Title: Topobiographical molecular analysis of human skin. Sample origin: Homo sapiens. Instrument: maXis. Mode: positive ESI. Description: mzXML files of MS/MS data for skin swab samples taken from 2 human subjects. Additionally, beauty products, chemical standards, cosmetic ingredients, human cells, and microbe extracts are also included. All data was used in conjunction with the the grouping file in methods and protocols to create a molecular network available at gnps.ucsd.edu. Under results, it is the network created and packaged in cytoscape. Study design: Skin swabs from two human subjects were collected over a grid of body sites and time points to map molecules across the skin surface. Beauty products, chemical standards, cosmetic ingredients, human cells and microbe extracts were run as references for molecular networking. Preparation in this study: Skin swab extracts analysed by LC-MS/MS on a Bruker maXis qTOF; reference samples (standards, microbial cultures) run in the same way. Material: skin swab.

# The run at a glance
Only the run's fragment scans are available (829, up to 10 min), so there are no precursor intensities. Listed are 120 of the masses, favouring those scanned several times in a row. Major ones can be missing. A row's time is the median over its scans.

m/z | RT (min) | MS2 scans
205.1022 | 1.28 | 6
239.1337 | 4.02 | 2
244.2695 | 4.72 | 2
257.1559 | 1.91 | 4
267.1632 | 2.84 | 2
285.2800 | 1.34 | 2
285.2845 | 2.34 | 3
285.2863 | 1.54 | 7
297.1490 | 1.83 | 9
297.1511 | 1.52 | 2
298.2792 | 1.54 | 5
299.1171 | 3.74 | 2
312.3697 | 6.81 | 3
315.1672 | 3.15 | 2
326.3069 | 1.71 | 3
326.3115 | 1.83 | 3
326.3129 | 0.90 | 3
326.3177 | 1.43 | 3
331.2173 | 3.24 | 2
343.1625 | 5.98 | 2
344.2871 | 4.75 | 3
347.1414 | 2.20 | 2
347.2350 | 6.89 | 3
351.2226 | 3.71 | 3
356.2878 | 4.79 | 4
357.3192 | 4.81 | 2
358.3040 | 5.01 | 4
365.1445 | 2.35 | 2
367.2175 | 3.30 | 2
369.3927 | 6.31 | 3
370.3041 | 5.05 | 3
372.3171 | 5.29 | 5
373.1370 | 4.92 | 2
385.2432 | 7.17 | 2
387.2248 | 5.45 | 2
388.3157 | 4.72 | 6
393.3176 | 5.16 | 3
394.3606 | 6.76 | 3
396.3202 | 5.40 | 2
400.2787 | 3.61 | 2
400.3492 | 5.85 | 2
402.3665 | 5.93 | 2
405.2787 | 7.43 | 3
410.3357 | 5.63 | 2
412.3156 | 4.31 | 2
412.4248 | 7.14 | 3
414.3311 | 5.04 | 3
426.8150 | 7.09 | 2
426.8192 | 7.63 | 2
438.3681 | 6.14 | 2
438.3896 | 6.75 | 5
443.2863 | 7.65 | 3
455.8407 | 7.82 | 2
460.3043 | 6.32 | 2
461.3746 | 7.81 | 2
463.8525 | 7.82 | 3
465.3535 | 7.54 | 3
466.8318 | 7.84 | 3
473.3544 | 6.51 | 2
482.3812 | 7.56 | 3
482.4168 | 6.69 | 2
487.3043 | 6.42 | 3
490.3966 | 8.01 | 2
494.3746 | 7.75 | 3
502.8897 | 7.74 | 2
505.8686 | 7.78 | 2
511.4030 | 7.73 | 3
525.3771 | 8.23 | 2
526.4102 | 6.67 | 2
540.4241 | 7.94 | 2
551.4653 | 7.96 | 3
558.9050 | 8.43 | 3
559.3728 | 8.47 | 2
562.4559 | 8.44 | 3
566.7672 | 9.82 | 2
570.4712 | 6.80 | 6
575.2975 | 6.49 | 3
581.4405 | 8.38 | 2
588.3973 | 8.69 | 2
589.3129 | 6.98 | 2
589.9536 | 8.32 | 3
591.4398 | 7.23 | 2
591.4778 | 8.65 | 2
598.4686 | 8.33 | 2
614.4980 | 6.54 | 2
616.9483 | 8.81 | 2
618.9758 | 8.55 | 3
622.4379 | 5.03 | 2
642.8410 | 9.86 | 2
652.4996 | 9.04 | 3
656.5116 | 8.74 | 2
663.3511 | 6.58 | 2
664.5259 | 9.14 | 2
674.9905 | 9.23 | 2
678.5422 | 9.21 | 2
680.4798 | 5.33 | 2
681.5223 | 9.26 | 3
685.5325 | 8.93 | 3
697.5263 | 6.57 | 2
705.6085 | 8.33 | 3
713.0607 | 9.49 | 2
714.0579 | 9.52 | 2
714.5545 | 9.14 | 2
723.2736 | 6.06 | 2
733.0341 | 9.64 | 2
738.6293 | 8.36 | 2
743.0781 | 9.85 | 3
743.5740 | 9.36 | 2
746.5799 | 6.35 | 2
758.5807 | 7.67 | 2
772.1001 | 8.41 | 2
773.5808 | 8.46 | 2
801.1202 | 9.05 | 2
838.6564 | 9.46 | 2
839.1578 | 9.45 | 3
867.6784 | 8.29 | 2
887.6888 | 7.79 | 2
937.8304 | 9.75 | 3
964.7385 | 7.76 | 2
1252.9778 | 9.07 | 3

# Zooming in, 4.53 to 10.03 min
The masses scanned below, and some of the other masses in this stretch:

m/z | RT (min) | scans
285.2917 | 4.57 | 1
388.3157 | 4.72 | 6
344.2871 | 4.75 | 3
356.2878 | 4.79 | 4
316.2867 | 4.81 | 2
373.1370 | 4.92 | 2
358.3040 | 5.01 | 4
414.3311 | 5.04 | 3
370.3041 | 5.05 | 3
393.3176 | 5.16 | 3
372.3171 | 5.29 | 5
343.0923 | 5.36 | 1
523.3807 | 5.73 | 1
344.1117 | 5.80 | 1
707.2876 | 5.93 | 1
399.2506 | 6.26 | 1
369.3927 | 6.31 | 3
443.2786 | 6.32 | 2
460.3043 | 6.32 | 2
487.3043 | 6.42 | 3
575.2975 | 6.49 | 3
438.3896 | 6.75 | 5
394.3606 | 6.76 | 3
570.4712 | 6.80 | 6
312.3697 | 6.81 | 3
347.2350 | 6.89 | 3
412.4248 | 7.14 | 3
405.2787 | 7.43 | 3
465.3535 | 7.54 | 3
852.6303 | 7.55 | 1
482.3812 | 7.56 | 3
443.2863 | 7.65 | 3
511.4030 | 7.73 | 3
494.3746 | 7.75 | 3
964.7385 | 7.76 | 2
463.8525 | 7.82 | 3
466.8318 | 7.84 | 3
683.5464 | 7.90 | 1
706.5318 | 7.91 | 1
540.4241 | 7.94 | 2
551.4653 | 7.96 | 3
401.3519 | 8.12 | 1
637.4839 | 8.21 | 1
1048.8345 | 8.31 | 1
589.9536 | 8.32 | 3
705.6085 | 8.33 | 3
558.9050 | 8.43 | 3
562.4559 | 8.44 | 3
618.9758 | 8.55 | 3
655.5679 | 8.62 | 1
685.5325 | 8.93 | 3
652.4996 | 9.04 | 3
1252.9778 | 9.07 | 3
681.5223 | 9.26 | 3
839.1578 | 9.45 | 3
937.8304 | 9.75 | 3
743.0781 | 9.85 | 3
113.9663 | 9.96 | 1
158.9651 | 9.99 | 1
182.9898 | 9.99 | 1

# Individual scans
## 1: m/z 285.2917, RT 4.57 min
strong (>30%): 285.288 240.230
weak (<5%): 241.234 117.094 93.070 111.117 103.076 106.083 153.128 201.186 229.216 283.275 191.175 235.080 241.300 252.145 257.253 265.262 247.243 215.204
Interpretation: Tentative composition C17H37N2O+. A better scan would help confirm this. (p = 0.69).
Possible structures for C17H36N2O [M+H]+ (probability):
- 9% N-[2-(dimethylamino)ethyl]tridecanamide, CCCCCCCCCCCCC(=O)NCCN(C)C
- 8% N-[3-(Dimethylamino)propyl]dodecanamide, CCCCCCCCCCCC(=O)NCCCN(C)C
- 4% N-[3-(ethylamino)propyl]dodecanamide, CCCCCCCCCCCC(=O)NCCCNCC
- 79% not listed
Fragment ions:
- 93.070 = C7H9+
- 111.117 = C8H15+ loss of C9H22N2O
- 153.128 = C10H17O+
- 240.230 = C15H30NO+ loss of C2H7N
- 285.288 = C17H37N2O+ precursor

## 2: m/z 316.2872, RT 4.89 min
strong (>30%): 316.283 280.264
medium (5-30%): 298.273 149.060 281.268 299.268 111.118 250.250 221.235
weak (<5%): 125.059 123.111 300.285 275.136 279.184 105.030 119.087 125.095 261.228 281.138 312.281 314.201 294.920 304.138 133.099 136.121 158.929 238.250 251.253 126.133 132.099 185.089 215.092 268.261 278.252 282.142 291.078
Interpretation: Tentative composition C18H38NO3+. (p = 0.60).
Fragment ions:
- 111.118 = C8H15+
- 125.059 = C7H9O2+
- 125.095 = C8H13O+
- 133.099 = C10H13+
- 238.250 = C16H32N+ loss of C2H6O3
- 250.250 = C17H32N+
- 268.261 = C17H34NO+ loss of CH4O2
- 280.264 = C18H34NO+ loss of 2 H2O
- 298.273 = C18H36NO2+ loss of H2O
- 316.283 = C18H38NO3+ precursor

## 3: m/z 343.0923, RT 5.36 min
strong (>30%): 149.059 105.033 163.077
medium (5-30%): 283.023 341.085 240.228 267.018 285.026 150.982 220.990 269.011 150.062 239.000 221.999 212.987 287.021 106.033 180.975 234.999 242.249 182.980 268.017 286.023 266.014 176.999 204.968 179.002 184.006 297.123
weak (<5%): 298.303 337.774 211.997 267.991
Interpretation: Probably not a sample metabolite as such: calcium adduct ion, CaC14H23O5S+. (p = 0.53)

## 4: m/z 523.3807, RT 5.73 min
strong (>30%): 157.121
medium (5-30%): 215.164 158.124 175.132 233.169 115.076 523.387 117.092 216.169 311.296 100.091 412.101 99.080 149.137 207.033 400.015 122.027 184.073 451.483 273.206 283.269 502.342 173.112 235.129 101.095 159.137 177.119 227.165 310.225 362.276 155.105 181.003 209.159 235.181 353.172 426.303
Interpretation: C27H55O9+; most likely C27H54O9 as [M+H]+. No structure assigned. (p = 0.89). Likely class: Organooxygen compounds.
Possible structures for C27H54O9 [M+H]+ (probability):
- 14% C=CCOCC(C)OCC(C)OCC(C)OCC(C)OCC(C)OCC(C)OCC(C)OCC(C)O (in silico)
- 4% C=CCOC(C)COC(C)COC(C)COC(C)COC(C)COC(C)COC(C)COC(C)CO (in silico)
- 82% not listed
Fragment ions:
- 99.080 = C6H11O+
- 101.095 = C6H13O+
- 115.076 = C6H11O2+
- 117.092 = C6H13O2+
- 155.105 = C9H15O2+
- 157.121 = C9H17O2+
- 159.137 = C9H19O2+
- 175.132 = C9H19O3+
- 215.164 = C12H23O3+
- 227.165 = C13H23O3+
- 235.129 = C14H19O3+
- 273.206 = C15H29O4+
- 311.296 = C20H39O2+
- 523.387 = C27H55O9+ precursor

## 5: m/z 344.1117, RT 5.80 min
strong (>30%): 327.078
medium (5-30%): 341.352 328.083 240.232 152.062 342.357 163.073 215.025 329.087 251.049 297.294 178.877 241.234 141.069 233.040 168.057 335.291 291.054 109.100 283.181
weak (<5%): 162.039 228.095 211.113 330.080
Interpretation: Probably not a sample metabolite as such: calcium adduct ion, CaC14H24O7+. (p = 0.60)

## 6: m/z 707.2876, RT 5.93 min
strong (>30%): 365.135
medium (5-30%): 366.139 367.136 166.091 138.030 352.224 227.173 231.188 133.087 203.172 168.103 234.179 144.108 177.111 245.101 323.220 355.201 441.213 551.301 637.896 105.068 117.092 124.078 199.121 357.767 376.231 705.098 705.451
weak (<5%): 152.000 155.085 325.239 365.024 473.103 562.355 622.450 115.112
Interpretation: Tentative composition C40H44NaO10+. Another ion of the same compound would help confirm this. (p = 0.57).
Fragment ions:
- 115.112 = C7H15O+
- 117.092 = C6H13O2+
- 155.085 = C12H11+

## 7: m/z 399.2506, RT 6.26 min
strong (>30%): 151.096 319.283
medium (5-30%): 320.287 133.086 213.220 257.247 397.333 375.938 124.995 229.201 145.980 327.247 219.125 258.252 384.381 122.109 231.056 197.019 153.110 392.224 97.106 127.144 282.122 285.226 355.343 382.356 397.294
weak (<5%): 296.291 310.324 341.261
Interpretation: C18H40O7P+; most likely C18H39O7P as [M+H]+. No structure assigned. A better scan would help confirm this. (p = 0.71).
Fragment ions:
- 133.086 = C6H13O3+
- 151.096 = C6H15O4+
- 197.019 = C5H10O6P+
- 213.220 = C14H29O+ loss of C4H11O6P
- 257.247 = C16H33O2+ loss of C2H7O5P
- 319.283 = C18H39O4+ loss of HPO3

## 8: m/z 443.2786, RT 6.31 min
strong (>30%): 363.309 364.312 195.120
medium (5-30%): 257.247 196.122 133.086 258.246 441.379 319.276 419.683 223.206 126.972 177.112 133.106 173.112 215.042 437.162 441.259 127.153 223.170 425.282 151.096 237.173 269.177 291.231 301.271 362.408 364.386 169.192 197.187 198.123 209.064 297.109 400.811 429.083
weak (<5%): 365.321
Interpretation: Tentatively CCCCCCCCCCCCOCCOCCOCCOCCOP(=O)(O)O or a related isomer (C20H43O8P, [M+H]+). A better scan would help confirm this. (p = 0.62).
Fragment ions:
- 133.086 = C6H13O3+
- 151.096 = C6H15O4+
- 169.192 = C12H25+
- 177.112 = C8H17O4+
- 195.120 = C8H19O5+
- 197.187 = C13H25O+
- 223.170 = C14H23O2+
- 223.206 = C15H27O+
- 257.247 = C16H33O2+ loss of C4H11O6P
- 291.231 = C19H31O2+
- 301.271 = C18H37O3+ loss of C2H7O5P
- 363.309 = C20H43O5+ loss of HPO3

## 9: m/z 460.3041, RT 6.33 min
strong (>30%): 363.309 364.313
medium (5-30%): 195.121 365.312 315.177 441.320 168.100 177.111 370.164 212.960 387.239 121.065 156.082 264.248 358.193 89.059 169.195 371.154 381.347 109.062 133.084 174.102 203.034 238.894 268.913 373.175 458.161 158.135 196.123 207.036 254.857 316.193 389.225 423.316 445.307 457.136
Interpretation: Comes out with scan 8, and together they fit one molecule, C20H43O8P, as [M+H]+ there and [M+NH4]+ here. So this ion is probably C20H47NO8P+.
Fragment ions:
- 89.059 = C4H9O2+
- 121.065 = C8H9O+
- 133.084 = C6H13O3+
- 156.082 = C11H10N+
- 168.100 = C9H14NO2+
- 169.195 = C12H25+
- 177.111 = C8H17O4+
- 195.121 = C8H19O5+
- 358.193 = C14H33NO7P+ loss of C6H14O
- 363.309 = C20H43O5+ loss of H4NO3P
- 389.225 = C16H38O8P+ loss of C4H9N

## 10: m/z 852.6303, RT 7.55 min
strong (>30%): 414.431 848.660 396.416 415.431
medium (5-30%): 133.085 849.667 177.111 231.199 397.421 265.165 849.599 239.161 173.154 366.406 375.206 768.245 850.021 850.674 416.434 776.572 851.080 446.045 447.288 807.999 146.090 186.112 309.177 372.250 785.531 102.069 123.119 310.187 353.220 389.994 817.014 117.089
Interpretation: Tentative composition C50H87NNaO8+. Another ion of the same compound would help confirm this. (p = 0.57).
Fragment ions:
- 117.089 = C6H13O2+
- 173.154 = C10H21O2+
- 186.112 = C9H16NO3+
- 265.165 = C12H25O6+
- 310.187 = C13H28NO7+
- 366.406 = C25H52N+
- 396.416 = C26H54NO+
- 414.431 = C26H56NO2+
- 415.431 = C30H55+

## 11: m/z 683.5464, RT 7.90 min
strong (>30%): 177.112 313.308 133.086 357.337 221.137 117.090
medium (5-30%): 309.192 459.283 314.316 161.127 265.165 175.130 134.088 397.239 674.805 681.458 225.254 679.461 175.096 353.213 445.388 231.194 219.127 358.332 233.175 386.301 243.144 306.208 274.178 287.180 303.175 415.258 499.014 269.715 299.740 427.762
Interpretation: Tentative composition C40H75O8+. (p = 0.54).
Fragment ions:
- 117.090 = C6H13O2+
- 175.096 = C8H15O4+
- 231.194 = C13H27O3+
- 233.175 = C12H25O4+
- 265.165 = C12H25O6+
- 287.180 = C22H23+
- 303.175 = C22H23O+
- 309.192 = C14H29O7+
- 313.308 = C20H41O2+
- 357.337 = C22H45O3+
- 445.388 = C26H53O5+

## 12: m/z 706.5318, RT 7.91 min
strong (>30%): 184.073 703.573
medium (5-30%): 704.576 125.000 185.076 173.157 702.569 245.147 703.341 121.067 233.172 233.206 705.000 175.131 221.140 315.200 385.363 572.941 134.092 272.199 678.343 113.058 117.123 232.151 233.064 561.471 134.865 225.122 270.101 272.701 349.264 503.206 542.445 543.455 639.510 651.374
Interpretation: Likely the lipid PC 30:0 (C38H76NO8P, [M+H]+). (p = 0.75).
Fragment ions:
- 113.058 = C6H9O2+
- 125.000 = C2H6O4P+
- 175.131 = C9H19O3+
- 225.122 = C9H22O4P+
- 232.151 = C11H22NO4+
- 233.172 = C12H25O4+
- 272.199 = C18H26NO+
- 385.363 = C24H49O3+

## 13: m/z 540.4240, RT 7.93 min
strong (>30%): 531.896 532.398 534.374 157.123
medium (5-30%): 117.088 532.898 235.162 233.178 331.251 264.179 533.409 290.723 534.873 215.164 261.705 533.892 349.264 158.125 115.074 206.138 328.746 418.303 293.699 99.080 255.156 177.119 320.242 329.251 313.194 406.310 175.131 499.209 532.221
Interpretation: Tentative composition C29H59NNaO6+. Another ion of the same compound would help confirm this.

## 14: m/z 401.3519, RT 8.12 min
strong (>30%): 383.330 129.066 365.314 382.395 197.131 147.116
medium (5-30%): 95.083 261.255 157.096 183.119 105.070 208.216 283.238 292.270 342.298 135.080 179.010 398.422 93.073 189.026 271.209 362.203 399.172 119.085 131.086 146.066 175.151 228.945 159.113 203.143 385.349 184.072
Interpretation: Tentative composition C26H45N2O+. Another ion of the same compound would help confirm this.

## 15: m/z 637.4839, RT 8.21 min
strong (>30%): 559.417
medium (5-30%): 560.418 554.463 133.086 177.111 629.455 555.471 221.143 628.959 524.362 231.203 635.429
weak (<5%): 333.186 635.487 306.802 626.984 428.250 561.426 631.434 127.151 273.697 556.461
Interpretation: Tentative composition C34H69O10+. Another ion of the same compound would help confirm this. (p = 0.50).
Fragment ions:
- 559.417 = C31H59O8+

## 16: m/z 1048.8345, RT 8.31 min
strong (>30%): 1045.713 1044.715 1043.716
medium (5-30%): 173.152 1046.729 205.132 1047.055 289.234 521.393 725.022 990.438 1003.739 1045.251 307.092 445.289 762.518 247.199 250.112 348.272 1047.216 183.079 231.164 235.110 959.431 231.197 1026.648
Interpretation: Tentative composition C67H111NNaO6+. Another ion of the same compound would help confirm this.

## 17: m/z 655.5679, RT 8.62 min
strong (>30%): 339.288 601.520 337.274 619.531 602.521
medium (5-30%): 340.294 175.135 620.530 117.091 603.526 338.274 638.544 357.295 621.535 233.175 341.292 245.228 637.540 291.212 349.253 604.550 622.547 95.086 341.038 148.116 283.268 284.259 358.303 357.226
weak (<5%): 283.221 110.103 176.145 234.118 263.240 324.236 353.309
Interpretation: Tentative composition C38H75N2O6+. This spectrum alone may not be enough to confirm it. (p = 0.52).
Fragment ions:
- 95.086 = C7H11+
- 117.091 = C6H13O2+
- 233.175 = C12H25O4+
- 284.259 = C17H34NO2+
- 324.236 = C15H34NO6+
- 339.288 = C21H39O3+
- 357.226 = C19H33O6+
- 357.295 = C21H41O4+
- 601.520 = C38H69N2O3+ loss of 3 H2O
- 619.531 = C38H71N2O4+ loss of 2 H2O

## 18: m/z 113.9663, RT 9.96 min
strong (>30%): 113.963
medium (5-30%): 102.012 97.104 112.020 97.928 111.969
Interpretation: Reads as inorganic or metal-containing ion. A better scan would help confirm this. (p = 0.62)

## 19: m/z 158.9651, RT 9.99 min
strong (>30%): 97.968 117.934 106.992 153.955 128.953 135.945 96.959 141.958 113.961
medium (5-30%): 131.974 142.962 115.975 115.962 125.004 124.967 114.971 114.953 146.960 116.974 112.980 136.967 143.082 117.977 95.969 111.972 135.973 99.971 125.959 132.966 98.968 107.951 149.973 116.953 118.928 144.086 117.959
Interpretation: Reads as salt cluster ion. (p = 0.80)

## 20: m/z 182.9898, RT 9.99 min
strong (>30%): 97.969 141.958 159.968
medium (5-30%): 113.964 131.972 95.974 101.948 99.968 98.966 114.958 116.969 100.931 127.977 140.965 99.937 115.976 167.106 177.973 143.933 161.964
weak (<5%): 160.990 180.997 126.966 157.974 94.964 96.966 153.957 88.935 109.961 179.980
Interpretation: Reads as inorganic or metal-containing ion. (p = 0.80)

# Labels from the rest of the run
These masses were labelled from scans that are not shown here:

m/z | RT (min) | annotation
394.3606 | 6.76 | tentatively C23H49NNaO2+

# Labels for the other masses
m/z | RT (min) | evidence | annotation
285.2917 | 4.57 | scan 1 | tentatively C17H37N2O+
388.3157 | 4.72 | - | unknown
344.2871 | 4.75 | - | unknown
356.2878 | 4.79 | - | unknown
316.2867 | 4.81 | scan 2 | tentatively C18H38NO3+
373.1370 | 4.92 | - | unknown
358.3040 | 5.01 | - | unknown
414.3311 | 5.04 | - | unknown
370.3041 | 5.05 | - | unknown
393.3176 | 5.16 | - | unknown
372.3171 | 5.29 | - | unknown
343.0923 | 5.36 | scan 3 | probably a calcium adduct ion
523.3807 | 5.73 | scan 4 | probably C27H54O9 [M+H]+
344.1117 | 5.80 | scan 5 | probably a calcium adduct ion
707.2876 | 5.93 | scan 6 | tentatively C40H44NaO10+
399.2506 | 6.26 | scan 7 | probably C18H39O7P [M+H]+
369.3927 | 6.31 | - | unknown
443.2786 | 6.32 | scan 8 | tentatively CCCCCCCCCCCCOCCOCCOCCOCCOP(=O)(O)O or an isomer, C20H43O8P [M+H]+, usually a lab contaminant
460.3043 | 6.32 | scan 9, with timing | probably [M+NH4]+ of the molecule that gives 443.2786 (tentatively CCCCCCCCCCCCOCCOCCOCCOCCOP(=O)(O)O or an isomer), usually a lab contaminant
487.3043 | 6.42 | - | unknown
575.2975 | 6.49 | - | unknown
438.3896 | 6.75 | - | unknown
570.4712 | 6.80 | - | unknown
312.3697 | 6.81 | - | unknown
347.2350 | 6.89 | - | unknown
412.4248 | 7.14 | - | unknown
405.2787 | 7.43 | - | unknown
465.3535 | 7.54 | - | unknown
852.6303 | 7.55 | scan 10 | tentatively C50H87NNaO8+
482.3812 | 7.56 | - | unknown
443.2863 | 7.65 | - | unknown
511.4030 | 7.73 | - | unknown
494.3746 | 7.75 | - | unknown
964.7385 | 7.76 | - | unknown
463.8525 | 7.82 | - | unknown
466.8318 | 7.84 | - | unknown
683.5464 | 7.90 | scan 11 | tentatively C40H75O8+
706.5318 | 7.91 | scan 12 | likely PC 30:0, C38H76NO8P [M+H]+
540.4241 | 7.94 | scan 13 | tentatively C29H59NNaO6+
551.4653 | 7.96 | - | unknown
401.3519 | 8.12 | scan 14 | tentatively C26H45N2O+
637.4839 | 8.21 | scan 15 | tentatively C34H69O10+
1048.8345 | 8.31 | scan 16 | tentatively C67H111NNaO6+
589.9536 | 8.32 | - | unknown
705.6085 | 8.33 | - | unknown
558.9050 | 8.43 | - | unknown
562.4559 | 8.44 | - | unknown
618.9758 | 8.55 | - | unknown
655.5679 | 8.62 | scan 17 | tentatively C38H75N2O6+
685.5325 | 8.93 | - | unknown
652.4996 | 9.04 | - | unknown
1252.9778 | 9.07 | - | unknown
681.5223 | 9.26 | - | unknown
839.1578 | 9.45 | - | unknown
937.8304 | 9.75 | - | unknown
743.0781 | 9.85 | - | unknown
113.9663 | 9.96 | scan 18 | probably an inorganic or metal-containing ion
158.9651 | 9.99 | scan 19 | probably a salt cluster ion
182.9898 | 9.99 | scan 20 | probably an inorganic or metal-containing ion

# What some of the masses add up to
- At 6.32 min, 2 masses probably come from one molecule, tentatively CCCCCCCCCCCCOCCOCCOCCOCCOP(=O)(O)O or an isomer (C20H43O8P), usually a lab contaminant: 443.2786 [M+H]+ and 460.3043 [M+NH4]+.